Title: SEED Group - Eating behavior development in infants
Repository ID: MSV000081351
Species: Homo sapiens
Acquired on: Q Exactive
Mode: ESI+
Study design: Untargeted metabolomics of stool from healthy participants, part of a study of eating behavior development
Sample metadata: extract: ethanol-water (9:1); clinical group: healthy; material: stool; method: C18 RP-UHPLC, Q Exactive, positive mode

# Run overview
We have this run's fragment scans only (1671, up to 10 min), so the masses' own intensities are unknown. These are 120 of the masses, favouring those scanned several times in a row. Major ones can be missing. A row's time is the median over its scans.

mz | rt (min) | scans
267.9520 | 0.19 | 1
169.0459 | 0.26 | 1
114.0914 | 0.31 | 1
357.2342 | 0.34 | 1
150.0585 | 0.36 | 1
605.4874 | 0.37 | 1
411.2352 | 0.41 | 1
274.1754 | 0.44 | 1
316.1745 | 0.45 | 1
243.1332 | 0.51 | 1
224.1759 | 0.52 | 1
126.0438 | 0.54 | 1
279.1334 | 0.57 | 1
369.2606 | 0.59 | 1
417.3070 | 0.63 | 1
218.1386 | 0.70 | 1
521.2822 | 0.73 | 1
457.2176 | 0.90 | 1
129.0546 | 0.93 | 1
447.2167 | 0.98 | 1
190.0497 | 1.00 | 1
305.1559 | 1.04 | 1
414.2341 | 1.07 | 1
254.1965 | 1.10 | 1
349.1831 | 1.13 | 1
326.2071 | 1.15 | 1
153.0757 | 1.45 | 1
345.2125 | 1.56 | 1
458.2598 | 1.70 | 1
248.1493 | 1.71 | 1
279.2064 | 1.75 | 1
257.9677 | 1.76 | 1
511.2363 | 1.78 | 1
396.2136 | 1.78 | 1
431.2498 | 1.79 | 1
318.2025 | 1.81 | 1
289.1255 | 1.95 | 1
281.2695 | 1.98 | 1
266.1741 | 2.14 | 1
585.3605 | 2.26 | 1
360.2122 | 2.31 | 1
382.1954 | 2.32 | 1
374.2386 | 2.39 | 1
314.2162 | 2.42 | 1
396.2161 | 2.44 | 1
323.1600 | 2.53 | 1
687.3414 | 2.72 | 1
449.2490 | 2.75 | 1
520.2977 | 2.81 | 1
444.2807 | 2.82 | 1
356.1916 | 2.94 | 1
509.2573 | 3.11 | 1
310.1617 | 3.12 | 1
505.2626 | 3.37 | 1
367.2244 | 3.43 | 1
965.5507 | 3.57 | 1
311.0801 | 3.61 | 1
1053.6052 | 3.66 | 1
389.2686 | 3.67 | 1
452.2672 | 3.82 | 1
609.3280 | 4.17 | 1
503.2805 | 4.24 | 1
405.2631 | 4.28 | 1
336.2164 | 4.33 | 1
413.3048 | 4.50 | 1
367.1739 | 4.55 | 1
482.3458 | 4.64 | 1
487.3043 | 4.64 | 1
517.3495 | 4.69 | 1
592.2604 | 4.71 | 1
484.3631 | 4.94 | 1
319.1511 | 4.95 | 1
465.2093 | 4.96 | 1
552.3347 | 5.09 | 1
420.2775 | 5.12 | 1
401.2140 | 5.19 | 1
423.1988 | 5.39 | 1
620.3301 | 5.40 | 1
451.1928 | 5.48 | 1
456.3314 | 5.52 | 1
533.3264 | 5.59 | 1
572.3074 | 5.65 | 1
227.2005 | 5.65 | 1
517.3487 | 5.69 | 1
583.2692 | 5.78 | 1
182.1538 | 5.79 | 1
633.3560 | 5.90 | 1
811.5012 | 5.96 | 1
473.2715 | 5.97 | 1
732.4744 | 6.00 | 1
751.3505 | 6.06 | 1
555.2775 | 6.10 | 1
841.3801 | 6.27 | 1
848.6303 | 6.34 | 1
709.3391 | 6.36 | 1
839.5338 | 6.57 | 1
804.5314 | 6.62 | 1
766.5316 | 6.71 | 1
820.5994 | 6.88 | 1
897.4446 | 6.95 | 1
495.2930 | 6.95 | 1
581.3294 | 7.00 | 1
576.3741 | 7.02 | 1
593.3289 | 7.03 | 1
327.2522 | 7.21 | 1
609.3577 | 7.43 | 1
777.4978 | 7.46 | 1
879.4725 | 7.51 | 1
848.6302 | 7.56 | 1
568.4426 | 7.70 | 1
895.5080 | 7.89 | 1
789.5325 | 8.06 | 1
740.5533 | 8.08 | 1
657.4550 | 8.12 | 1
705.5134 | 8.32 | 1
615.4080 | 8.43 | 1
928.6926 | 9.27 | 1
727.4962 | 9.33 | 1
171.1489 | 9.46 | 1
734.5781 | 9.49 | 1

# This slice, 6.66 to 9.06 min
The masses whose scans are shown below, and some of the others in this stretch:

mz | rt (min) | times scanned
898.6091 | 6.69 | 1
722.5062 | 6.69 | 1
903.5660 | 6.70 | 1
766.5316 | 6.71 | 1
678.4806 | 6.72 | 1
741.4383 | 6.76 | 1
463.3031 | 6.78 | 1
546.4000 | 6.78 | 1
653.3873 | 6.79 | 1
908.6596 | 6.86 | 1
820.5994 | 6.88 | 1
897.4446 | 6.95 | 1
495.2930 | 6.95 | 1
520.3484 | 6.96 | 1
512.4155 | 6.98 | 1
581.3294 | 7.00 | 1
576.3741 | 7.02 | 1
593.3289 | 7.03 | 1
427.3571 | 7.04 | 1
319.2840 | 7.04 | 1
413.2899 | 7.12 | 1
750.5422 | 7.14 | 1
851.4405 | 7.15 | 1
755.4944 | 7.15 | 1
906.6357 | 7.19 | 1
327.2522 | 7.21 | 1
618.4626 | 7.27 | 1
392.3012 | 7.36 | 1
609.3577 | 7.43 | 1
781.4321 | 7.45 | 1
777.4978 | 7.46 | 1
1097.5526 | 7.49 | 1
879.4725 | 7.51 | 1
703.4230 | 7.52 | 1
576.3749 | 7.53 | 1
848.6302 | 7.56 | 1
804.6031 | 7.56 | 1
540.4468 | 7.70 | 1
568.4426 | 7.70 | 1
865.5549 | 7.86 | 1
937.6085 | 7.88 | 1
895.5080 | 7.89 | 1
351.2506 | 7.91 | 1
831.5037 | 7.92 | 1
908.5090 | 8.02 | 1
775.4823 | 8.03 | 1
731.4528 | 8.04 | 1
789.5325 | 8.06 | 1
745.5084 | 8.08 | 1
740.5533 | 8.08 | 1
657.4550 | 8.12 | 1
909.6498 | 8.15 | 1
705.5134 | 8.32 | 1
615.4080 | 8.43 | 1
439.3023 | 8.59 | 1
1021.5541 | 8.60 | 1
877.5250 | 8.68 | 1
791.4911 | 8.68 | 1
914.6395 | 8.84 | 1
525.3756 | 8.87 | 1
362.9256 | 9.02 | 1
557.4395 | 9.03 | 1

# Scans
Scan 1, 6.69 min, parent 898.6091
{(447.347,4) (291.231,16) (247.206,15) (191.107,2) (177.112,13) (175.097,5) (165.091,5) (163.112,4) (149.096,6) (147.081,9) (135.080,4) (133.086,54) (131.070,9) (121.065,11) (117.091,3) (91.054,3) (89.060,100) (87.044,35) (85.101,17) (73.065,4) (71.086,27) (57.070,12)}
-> [M+NH4]+ of C45H84O16; a weak lead is CCCCCCCCCc1ccc(OCCOCCOCCOCCOCCOCCOCCOCCOCCOCCOCCOCCOCCOCCOCCO)cc1 or something close to it.
Fragment ions:
  57.070 C4H9+
  71.086 C5H11+
  73.065 C4H9O+
  85.101 C6H13+
  87.044 C4H7O2+
  89.060 C4H9O2+
  121.065 C8H9O+
  131.070 C6H11O3+
  135.080 C9H11O+
  147.081 C10H11O+
  149.096 C10H13O+
  165.091 C10H13O2+
  175.097 C8H15O4+
  177.112 C8H17O4+
  247.206 C17H27O+
  291.231 C19H31O2+
Chance of each structure for C45H84O16 [M+NH4]+:
  0.39 CCCCCCCCCc1ccc(OCCOCCOCCOCCOCCOCCOCCOCCOCCOCCOCCOCCOCCOCCOCCO)cc1
  0.04 CCC(C)CCC(CC)c1ccc(OCCOCCOCCOCCOCCOCCOCCOCCOCCOCCOCCOCCOCCOCCOCCO)cc1
  0.57 none of these

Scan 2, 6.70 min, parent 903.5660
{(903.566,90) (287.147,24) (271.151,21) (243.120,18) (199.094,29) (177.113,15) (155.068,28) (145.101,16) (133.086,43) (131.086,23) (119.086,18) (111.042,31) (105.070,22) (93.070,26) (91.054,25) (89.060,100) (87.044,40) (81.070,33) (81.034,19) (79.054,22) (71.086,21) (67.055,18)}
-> Elutes with scan 1, and the two masses fit one molecule, C45H84O16, as [M+NH4]+ there and [M+Na]+ here. [M+Na]+ of C45H84O16; a weak lead is CCCCCCCCCc1ccc(OCCOCCOCCOCCOCCOCCOCCOCCOCCOCCOCCOCCOCCOCCOCCO)cc1 or something close to it. Another ion of the same compound would help confirm this.
Fragment ions:
  67.055 C5H7+
  71.086 C5H11+
  79.054 C6H7+
  81.034 C5H5O+
  81.070 C6H9+
  87.044 C4H7O2+
  89.060 C4H9O2+
  91.054 C7H7+
  93.070 C7H9+
  105.070 C8H9+
  111.042 C4H8NaO2+
  119.086 C9H11+
  131.086 C10H11+
  145.101 C11H13+
  155.068 C6H12NaO3+
  177.113 C8H17O4+
  199.094 C8H16NaO4+
  243.120 C10H20NaO5+
  271.151 C12H24NaO5+
  287.147 C12H24NaO6+
  903.566 C45H84NaO16+ precursor

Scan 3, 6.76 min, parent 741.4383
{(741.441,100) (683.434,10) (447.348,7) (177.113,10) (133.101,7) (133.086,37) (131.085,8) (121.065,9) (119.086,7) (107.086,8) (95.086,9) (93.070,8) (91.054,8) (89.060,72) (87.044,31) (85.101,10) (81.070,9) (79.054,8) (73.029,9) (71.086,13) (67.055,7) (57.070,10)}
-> C37H66NaO13+; most likely C37H66O13 as [M+Na]+. No structure assigned. A better scan would help confirm this.
Fragment ions:
  57.070 C4H9+
  67.055 C5H7+
  71.086 C5H11+
  73.029 C3H5O2+
  79.054 C6H7+
  81.070 C6H9+
  85.101 C6H13+
  87.044 C4H7O2+
  89.060 C4H9O2+
  91.054 C7H7+
  93.070 C7H9+
  95.086 C7H11+
  107.086 C8H11+
  119.086 C9H11+
  121.065 C8H9O+
  131.085 C10H11+
  177.113 C8H17O4+
  447.348 C28H47O4+
  741.441 C37H66NaO13+ precursor
Chance of each structure for C37H66O13 [M+Na]+:
  0.36 CCCCCCCCCc1ccc(OCCOCCOCCOCCOCCOCCOCCOCCOCCOCCOCC(=O)O)cc1
  0.04 CCC(C)CCC(CC)c1ccc(OCCOCCOCCOCCOCCOCCOCCOCCOCCOCCOCC(=O)O)cc1
  0.60 none of these

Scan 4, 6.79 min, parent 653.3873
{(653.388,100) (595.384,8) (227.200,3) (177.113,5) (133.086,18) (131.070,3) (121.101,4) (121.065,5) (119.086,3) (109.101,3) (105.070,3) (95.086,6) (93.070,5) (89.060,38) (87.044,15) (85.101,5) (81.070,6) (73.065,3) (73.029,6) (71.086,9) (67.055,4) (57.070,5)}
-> C33H58NaO11+; most likely C33H58O11 as [M+Na]+. No structure assigned. A better scan would help confirm this.
Fragment ions:
  57.070 C4H9+
  67.055 C5H7+
  71.086 C5H11+
  73.029 C3H5O2+
  73.065 C4H9O+
  81.070 C6H9+
  85.101 C6H13+
  87.044 C4H7O2+
  89.060 C4H9O2+
  93.070 C7H9+
  95.086 C7H11+
  105.070 C8H9+
  109.101 C8H13+
  119.086 C9H11+
  121.065 C8H9O+
  121.101 C9H13+
  131.070 C6H11O3+
  177.113 C8H17O4+
  227.200 C14H27O2+
  653.388 C33H58NaO11+ precursor

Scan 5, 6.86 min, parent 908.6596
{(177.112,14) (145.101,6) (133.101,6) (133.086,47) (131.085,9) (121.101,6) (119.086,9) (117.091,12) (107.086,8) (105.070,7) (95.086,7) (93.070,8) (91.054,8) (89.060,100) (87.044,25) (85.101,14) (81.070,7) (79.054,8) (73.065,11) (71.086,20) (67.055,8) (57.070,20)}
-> Fragments with one fitting formula: 145.101 C11H13+, 131.085 C10H11+, 121.101 C9H13+, 119.086 C9H11+, 107.086 C8H11+, 105.070 C8H9+, 95.086 C7H11+, 93.070 C7H9+, 91.054 C7H7+, 89.060 C4H9O2+, 87.044 C4H7O2+, 85.101 C6H13+, 81.070 C6H9+, 79.054 C6H7+, 73.065 C4H9O+, 71.086 C5H11+, 67.055 C5H7+, 57.070 C4H9+. Possible markers: 89.060 (polyethylene glycol unit). Formula: undetermined. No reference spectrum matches.

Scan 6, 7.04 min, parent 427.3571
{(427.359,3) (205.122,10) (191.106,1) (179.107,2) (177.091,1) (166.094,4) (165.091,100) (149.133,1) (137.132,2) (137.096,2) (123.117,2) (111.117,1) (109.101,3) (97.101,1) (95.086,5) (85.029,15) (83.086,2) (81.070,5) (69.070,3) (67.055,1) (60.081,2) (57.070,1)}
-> C29H47O2+; most likely C29H46O2 as [M+H]+. No structure assigned. Class: Prenol lipids.
Fragment ions:
  81.070 C6H9+
  85.029 C4H5O2+
  95.086 C7H11+
  165.091 C10H13O2+
  205.122 C13H17O2+
  427.359 C29H47O2+ precursor
Chance of each structure for C29H46O2 [M+H]+:
  0.45 CC(C)=CCCC(C)=CCCC(C)CCCC1(C)CCc2c(C)c(O)c(C)c(C)c2O1
  0.06 CC(C)=CCCC(C)=CCCC(C)=CCCC(C)CCc1c(C)c(O)c(C)c(C)c1O
  0.49 none of these

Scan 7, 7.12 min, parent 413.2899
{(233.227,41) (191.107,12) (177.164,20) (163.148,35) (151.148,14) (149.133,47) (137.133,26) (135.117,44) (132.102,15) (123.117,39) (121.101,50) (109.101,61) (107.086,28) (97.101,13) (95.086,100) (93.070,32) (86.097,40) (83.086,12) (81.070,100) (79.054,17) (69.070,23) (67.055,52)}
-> Neutral losses: C6H12O6 to 233.227. Fragments with one fitting formula: 163.148 C12H19+, 151.148 C11H19+, 149.133 C11H17+, 137.133 C10H17+, 135.117 C10H15+, 123.117 C9H15+, 121.101 C9H13+, 109.101 C8H13+, 107.086 C8H11+, 97.101 C7H13+, 95.086 C7H11+, 93.070 C7H9+, 86.097 C5H12N+, 83.086 C6H11+, 81.070 C6H9+, 79.054 C6H7+, 69.070 C5H9+, 67.055 C5H7+. Possible markers: 86.097 (leucine or isoleucine immonium). Formula: undetermined. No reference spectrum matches.

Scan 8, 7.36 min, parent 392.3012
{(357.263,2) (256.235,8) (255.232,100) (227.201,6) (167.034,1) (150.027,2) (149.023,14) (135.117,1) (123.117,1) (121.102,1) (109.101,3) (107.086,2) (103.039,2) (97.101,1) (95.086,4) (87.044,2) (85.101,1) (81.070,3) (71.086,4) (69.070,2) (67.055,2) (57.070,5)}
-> Best ion formula, uncertain: C20H42NO6+.
Fragment ions:
  57.070 C4H9+
  95.086 C7H11+
  227.201 C14H27O2+ (C6H15NO4 lost)
  255.232 C16H31O2+ (C4H11NO4 lost)
Chance of each structure for C20H38O6 [M+NH4]+:
  0.15 CCCCCCCCCCCCCC(=O)OCCOCCOCC(=O)O (in silico)
  0.85 none of these

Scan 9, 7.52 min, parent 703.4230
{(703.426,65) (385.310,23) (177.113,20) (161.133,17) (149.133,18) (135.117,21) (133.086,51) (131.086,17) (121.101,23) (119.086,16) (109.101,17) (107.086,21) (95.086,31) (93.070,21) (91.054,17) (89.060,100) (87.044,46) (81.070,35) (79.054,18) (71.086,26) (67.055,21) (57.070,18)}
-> Fragments with one fitting formula: 161.133 C12H17+, 149.133 C11H17+, 135.117 C10H15+, 131.086 C10H11+, 121.101 C9H13+, 119.086 C9H11+, 109.101 C8H13+, 107.086 C8H11+, 95.086 C7H11+, 93.070 C7H9+, 91.054 C7H7+, 89.060 C4H9O2+, 87.044 C4H7O2+, 81.070 C6H9+, 79.054 C6H7+, 71.086 C5H11+, 67.055 C5H7+, 57.070 C4H9+. Possible markers: 91.054 (benzyl or tropylium), 89.060 (polyethylene glycol unit). Candidate ion formulas, none certain: C36H63O13+, score 0.17. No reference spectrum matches.

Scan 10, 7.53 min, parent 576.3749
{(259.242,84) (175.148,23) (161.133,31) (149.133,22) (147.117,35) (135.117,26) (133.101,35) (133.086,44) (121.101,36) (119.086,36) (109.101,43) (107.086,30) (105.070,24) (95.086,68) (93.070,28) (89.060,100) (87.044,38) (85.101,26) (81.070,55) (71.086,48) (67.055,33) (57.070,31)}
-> C29H54NO10+; most likely C29H50O10 as [M+NH4]+. No structure assigned.
Fragment ions:
  57.070 C4H9+
  67.055 C5H7+
  71.086 C5H11+
  81.070 C6H9+
  85.101 C6H13+
  87.044 C4H7O2+
  89.060 C4H9O2+
  93.070 C7H9+
  95.086 C7H11+
  105.070 C8H9+
  107.086 C8H11+
  109.101 C8H13+
  119.086 C9H11+
  121.101 C9H13+
  135.117 C10H15+
  147.117 C11H15+
  149.133 C11H17+
  161.133 C12H17+
  175.148 C13H19+
  259.242 C19H31+

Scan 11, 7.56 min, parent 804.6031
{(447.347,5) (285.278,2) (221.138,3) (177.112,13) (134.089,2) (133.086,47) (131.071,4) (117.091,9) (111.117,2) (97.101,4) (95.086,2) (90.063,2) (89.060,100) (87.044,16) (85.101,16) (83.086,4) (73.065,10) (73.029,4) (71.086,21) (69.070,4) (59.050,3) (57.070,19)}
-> [M+NH4]+ of C40H82O14; a weak lead is CCCCCCCCCCCCCCOCCOCCOCCOCCOCCOCCOCCOCCOCCOCCOCCOCCOCCO or something close to it.
Fragment ions:
  57.070 C4H9+
  69.070 C5H9+
  71.086 C5H11+
  73.029 C3H5O2+
  73.065 C4H9O+
  83.086 C6H11+
  85.101 C6H13+
  87.044 C4H7O2+
  89.060 C4H9O2+
  97.101 C7H13+
  117.091 C6H13O2+
  131.071 C6H11O3+
  177.112 C8H17O4+

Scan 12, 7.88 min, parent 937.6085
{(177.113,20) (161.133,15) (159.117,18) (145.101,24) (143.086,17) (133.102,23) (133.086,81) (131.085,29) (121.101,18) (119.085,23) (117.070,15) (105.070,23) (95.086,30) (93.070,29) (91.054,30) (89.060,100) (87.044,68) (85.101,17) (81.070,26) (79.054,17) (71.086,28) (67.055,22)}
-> Fragments with one fitting formula: 161.133 C12H17+, 159.117 C12H15+, 145.101 C11H13+, 143.086 C11H11+, 131.085 C10H11+, 121.101 C9H13+, 119.085 C9H11+, 117.070 C9H9+, 105.070 C8H9+, 95.086 C7H11+, 93.070 C7H9+, 91.054 C7H7+, 89.060 C4H9O2+, 87.044 C4H7O2+, 85.101 C6H13+, 81.070 C6H9+, 79.054 C6H7+, 71.086 C5H11+, 67.055 C5H7+. Possible markers: 91.054 (benzyl or tropylium), 89.060 (polyethylene glycol unit). Formula: undetermined. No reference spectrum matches.

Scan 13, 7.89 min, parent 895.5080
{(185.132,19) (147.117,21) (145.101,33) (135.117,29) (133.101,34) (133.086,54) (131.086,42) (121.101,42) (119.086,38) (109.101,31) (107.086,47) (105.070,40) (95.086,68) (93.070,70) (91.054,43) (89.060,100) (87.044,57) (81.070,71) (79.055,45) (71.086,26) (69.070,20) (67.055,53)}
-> Fragments with one fitting formula: 147.117 C11H15+, 145.101 C11H13+, 135.117 C10H15+, 131.086 C10H11+, 121.101 C9H13+, 119.086 C9H11+, 109.101 C8H13+, 107.086 C8H11+, 105.070 C8H9+, 95.086 C7H11+, 93.070 C7H9+, 91.054 C7H7+, 89.060 C4H9O2+, 87.044 C4H7O2+, 81.070 C6H9+, 79.055 C6H7+, 71.086 C5H11+, 69.070 C5H9+, 67.055 C5H7+. Possible markers: 91.054 (benzyl or tropylium), 89.060 (polyethylene glycol unit). Formula: undetermined. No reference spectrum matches.

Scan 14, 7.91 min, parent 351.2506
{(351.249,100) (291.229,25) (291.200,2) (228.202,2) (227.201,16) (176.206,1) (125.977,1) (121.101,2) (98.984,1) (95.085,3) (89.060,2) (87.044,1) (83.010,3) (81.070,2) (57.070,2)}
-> Best ion formula, uncertain: C19H36NaO4+. Another ion of the same compound would help confirm this.
Fragment ions:
  57.070 C4H9+
  81.070 C6H9+
  83.010 C2H4NaO2+
  87.044 C4H7O2+
  95.085 C7H11+
  121.101 C9H13+
  227.201 C14H27O2+ (C5H9NaO2 lost)
  291.229 C17H32NaO2+ (C2H4O2 lost)
  351.249 C19H36NaO4+ precursor

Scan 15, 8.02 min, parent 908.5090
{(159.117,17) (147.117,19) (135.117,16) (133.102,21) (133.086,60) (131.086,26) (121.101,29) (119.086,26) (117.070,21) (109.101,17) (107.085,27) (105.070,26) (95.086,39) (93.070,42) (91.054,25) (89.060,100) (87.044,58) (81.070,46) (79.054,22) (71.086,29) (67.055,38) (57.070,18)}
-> Fragments with one fitting formula: 159.117 C12H15+, 147.117 C11H15+, 135.117 C10H15+, 131.086 C10H11+, 121.101 C9H13+, 119.086 C9H11+, 117.070 C9H9+, 109.101 C8H13+, 107.085 C8H11+, 105.070 C8H9+, 95.086 C7H11+, 93.070 C7H9+, 91.054 C7H7+, 89.060 C4H9O2+, 87.044 C4H7O2+, 81.070 C6H9+, 79.054 C6H7+, 71.086 C5H11+, 67.055 C5H7+, 57.070 C4H9+. Possible markers: 91.054 (benzyl or tropylium), 89.060 (polyethylene glycol unit). Formula: undetermined. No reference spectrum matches.

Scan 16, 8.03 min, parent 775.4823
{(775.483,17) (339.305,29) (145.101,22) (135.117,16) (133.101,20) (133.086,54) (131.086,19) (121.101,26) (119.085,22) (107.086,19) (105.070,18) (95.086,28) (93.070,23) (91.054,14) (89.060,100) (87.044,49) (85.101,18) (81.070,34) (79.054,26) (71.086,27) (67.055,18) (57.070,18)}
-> Fragments with one fitting formula: 145.101 C11H13+, 135.117 C10H15+, 131.086 C10H11+, 121.101 C9H13+, 119.085 C9H11+, 107.086 C8H11+, 105.070 C8H9+, 95.086 C7H11+, 93.070 C7H9+, 91.054 C7H7+, 89.060 C4H9O2+, 87.044 C4H7O2+, 85.101 C6H13+, 81.070 C6H9+, 79.054 C6H7+, 71.086 C5H11+, 67.055 C5H7+, 57.070 C4H9+. Possible markers: 89.060 (polyethylene glycol unit). Formula: undetermined. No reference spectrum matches.

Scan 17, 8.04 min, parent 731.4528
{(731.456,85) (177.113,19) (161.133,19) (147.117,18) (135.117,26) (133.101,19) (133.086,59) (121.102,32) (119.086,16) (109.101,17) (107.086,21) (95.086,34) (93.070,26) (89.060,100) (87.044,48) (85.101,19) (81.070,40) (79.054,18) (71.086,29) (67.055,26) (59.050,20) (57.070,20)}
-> Fragments with one fitting formula: 161.133 C12H17+, 147.117 C11H15+, 135.117 C10H15+, 121.102 C9H13+, 119.086 C9H11+, 109.101 C8H13+, 107.086 C8H11+, 95.086 C7H11+, 93.070 C7H9+, 89.060 C4H9O2+, 87.044 C4H7O2+, 85.101 C6H13+, 81.070 C6H9+, 79.054 C6H7+, 71.086 C5H11+, 67.055 C5H7+, 59.050 C3H7O+, 57.070 C4H9+. Possible markers: 89.060 (polyethylene glycol unit). Formula: undetermined. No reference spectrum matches.

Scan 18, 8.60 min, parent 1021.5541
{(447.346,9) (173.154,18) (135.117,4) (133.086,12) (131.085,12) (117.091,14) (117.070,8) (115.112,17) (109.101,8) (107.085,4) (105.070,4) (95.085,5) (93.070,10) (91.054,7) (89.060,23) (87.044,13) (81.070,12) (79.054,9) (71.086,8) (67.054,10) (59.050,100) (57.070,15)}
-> Fragments with one fitting formula: 131.085 C10H11+, 117.070 C9H9+, 109.101 C8H13+, 93.070 C7H9+, 91.054 C7H7+, 89.060 C4H9O2+, 87.044 C4H7O2+, 81.070 C6H9+, 79.054 C6H7+, 71.086 C5H11+, 67.054 C5H7+, 59.050 C3H7O+, 57.070 C4H9+. Possible markers: 89.060 (polyethylene glycol unit). Formula: undetermined. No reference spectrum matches.

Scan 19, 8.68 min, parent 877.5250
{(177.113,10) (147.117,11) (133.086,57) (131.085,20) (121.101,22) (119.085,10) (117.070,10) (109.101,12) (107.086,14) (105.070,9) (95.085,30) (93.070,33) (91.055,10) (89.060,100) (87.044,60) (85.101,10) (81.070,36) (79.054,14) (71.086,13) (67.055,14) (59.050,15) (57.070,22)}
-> Fragments with one fitting formula: 147.117 C11H15+, 131.085 C10H11+, 121.101 C9H13+, 119.085 C9H11+, 117.070 C9H9+, 109.101 C8H13+, 107.086 C8H11+, 105.070 C8H9+, 95.085 C7H11+, 93.070 C7H9+, 91.055 C7H7+, 89.060 C4H9O2+, 87.044 C4H7O2+, 85.101 C6H13+, 81.070 C6H9+, 79.054 C6H7+, 71.086 C5H11+, 67.055 C5H7+, 59.050 C3H7O+, 57.070 C4H9+. Possible markers: 89.060 (polyethylene glycol unit). Formula: undetermined. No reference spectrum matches. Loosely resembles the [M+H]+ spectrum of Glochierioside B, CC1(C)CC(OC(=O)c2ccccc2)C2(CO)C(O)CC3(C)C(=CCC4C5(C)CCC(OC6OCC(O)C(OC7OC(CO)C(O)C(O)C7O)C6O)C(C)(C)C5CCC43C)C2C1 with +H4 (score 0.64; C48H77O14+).

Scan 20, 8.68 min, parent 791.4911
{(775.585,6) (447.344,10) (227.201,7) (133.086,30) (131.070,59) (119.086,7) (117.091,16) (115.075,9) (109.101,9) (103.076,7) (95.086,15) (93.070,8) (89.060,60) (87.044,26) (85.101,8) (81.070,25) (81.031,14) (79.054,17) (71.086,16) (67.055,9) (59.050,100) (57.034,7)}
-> Fragments with one fitting formula: 119.086 C9H11+, 109.101 C8H13+, 103.076 C5H11O2+, 95.086 C7H11+, 93.070 C7H9+, 89.060 C4H9O2+, 87.044 C4H7O2+, 85.101 C6H13+, 81.070 C6H9+, 79.054 C6H7+, 71.086 C5H11+, 67.055 C5H7+, 59.050 C3H7O+, 57.034 C3H5O+. Possible markers: 89.060 (polyethylene glycol unit). Formula: undetermined. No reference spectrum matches.

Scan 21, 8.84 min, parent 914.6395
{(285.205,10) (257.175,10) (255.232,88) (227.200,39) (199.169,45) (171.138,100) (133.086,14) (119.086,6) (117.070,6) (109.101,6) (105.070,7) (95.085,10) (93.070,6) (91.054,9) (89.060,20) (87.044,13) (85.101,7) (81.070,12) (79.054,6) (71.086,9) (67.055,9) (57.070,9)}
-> Fragments with one fitting formula: 119.086 C9H11+, 117.070 C9H9+, 109.101 C8H13+, 105.070 C8H9+, 95.085 C7H11+, 93.070 C7H9+, 91.054 C7H7+, 89.060 C4H9O2+, 87.044 C4H7O2+, 85.101 C6H13+, 81.070 C6H9+, 79.054 C6H7+, 71.086 C5H11+, 67.055 C5H7+, 57.070 C4H9+. Possible markers: 89.060 (polyethylene glycol unit). Formula: undetermined. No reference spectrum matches.

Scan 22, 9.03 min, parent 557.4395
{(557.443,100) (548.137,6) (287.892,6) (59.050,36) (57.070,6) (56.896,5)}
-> [M+Na]+ of C30H62O7; a weak lead is CCCCCCCCCCCCCCCCCCOCCOCCOCCOCCOCCOCCO or something close to it. Class: Organooxygen compounds. Another ion of the same compound would help confirm this.
Fragment ions:
  57.070 C4H9+
  59.050 C3H7O+
  557.443 C30H62NaO7+ precursor

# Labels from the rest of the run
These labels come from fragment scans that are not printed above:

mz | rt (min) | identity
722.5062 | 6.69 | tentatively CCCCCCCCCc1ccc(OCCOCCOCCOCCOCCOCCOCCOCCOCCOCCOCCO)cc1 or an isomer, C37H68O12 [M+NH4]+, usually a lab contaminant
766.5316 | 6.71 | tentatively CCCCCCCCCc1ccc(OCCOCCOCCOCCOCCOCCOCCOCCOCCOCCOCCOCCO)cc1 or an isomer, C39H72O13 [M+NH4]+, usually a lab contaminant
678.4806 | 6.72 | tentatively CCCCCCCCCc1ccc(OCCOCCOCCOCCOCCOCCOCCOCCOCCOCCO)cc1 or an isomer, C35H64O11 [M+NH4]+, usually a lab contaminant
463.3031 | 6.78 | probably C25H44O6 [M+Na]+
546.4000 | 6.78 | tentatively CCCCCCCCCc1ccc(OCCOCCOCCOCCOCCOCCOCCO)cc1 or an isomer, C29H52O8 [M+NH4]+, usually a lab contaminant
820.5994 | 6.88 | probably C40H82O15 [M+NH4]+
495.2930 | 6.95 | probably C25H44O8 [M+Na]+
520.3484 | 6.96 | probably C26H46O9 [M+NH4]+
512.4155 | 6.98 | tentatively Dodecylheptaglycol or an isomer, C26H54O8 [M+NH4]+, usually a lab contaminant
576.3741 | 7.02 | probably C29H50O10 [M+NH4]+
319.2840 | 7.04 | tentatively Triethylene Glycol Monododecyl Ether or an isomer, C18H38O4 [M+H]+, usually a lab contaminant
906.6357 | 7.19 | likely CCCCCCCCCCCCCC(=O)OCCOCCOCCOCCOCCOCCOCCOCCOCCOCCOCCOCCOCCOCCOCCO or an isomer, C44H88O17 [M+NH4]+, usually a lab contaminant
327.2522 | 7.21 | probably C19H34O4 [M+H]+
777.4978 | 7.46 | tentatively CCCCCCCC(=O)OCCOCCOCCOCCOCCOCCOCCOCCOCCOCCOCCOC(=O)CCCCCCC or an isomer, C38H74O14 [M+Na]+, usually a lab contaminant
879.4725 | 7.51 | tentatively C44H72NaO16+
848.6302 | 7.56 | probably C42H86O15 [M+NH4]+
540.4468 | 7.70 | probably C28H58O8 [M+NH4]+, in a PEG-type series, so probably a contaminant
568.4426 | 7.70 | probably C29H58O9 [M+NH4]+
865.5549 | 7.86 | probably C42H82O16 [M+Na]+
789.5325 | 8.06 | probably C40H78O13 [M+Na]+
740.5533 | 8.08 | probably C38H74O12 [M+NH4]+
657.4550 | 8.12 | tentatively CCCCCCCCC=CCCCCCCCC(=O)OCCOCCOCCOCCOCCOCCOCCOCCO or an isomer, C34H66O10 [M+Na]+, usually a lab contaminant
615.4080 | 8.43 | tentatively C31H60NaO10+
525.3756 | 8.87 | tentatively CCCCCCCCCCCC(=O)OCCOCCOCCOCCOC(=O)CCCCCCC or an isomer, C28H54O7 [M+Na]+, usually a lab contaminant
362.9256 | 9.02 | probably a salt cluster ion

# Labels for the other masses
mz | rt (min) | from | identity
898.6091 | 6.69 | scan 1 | tentatively CCCCCCCCCc1ccc(OCCOCCOCCOCCOCCOCCOCCOCCOCCOCCOCCOCCOCCOCCOCCO)cc1 or an isomer, C45H84O16 [M+NH4]+, usually a lab contaminant
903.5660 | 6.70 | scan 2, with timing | probably [M+Na]+ of the molecule that gives 898.6091 (C45H84O16), usually a lab contaminant
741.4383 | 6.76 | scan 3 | probably C37H66O13 [M+Na]+
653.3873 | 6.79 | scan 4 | probably C33H58O11 [M+Na]+
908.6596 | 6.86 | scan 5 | unlabelled
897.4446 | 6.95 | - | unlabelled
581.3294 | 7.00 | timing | probably [M+Na]+ of the molecule that gives 576.3741 (C29H50O10)
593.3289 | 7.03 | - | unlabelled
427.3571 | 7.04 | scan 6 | probably C29H46O2 [M+H]+
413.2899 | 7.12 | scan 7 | unlabelled
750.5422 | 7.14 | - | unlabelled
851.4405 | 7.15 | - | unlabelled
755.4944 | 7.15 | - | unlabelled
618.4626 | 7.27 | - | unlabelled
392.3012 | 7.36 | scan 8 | tentatively C20H42NO6+
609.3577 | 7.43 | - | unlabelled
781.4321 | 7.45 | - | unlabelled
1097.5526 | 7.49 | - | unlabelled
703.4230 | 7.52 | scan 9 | unlabelled
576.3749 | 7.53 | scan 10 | probably C29H50O10 [M+NH4]+
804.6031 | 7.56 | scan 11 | tentatively CCCCCCCCCCCCCCOCCOCCOCCOCCOCCOCCOCCOCCOCCOCCOCCOCCOCCO or an isomer, C40H82O14 [M+NH4]+, usually a lab contaminant
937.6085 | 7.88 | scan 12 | unlabelled
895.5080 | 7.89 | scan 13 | unlabelled
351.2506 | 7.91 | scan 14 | tentatively C19H36NaO4+
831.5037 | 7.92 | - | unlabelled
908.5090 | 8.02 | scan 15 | unlabelled
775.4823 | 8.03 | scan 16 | unlabelled
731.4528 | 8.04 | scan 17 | unlabelled
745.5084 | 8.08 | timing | probably [M+Na]+ of the molecule that gives 740.5533 (C38H74O12)
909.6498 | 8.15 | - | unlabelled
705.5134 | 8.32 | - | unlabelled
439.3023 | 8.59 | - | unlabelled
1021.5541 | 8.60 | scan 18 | unlabelled
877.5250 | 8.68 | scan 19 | unlabelled
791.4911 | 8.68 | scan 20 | unlabelled
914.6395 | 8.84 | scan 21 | unlabelled
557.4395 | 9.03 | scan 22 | tentatively CCCCCCCCCCCCCCCCCCOCCOCCOCCOCCOCCOCCO or an isomer, C30H62O7 [M+Na]+, usually a lab contaminant

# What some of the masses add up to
- At 6.69 min, 2 masses probably come from one molecule, tentatively CCCCCCCCCc1ccc(OCCOCCOCCOCCOCCOCCOCCOCCOCCOCCOCCOCCOCCOCCOCCO)cc1 or an isomer (C45H84O16), usually a lab contaminant: 898.6091 [M+NH4]+ and 903.5660 [M+Na]+.
- At 7.02 min, 2 masses probably come from one molecule, C29H50O10: 576.3741 [M+NH4]+ and 581.3294 [M+Na]+.
- At 8.08 min, 2 masses probably come from one molecule, C38H74O12: 740.5533 [M+NH4]+ and 745.5084 [M+Na]+.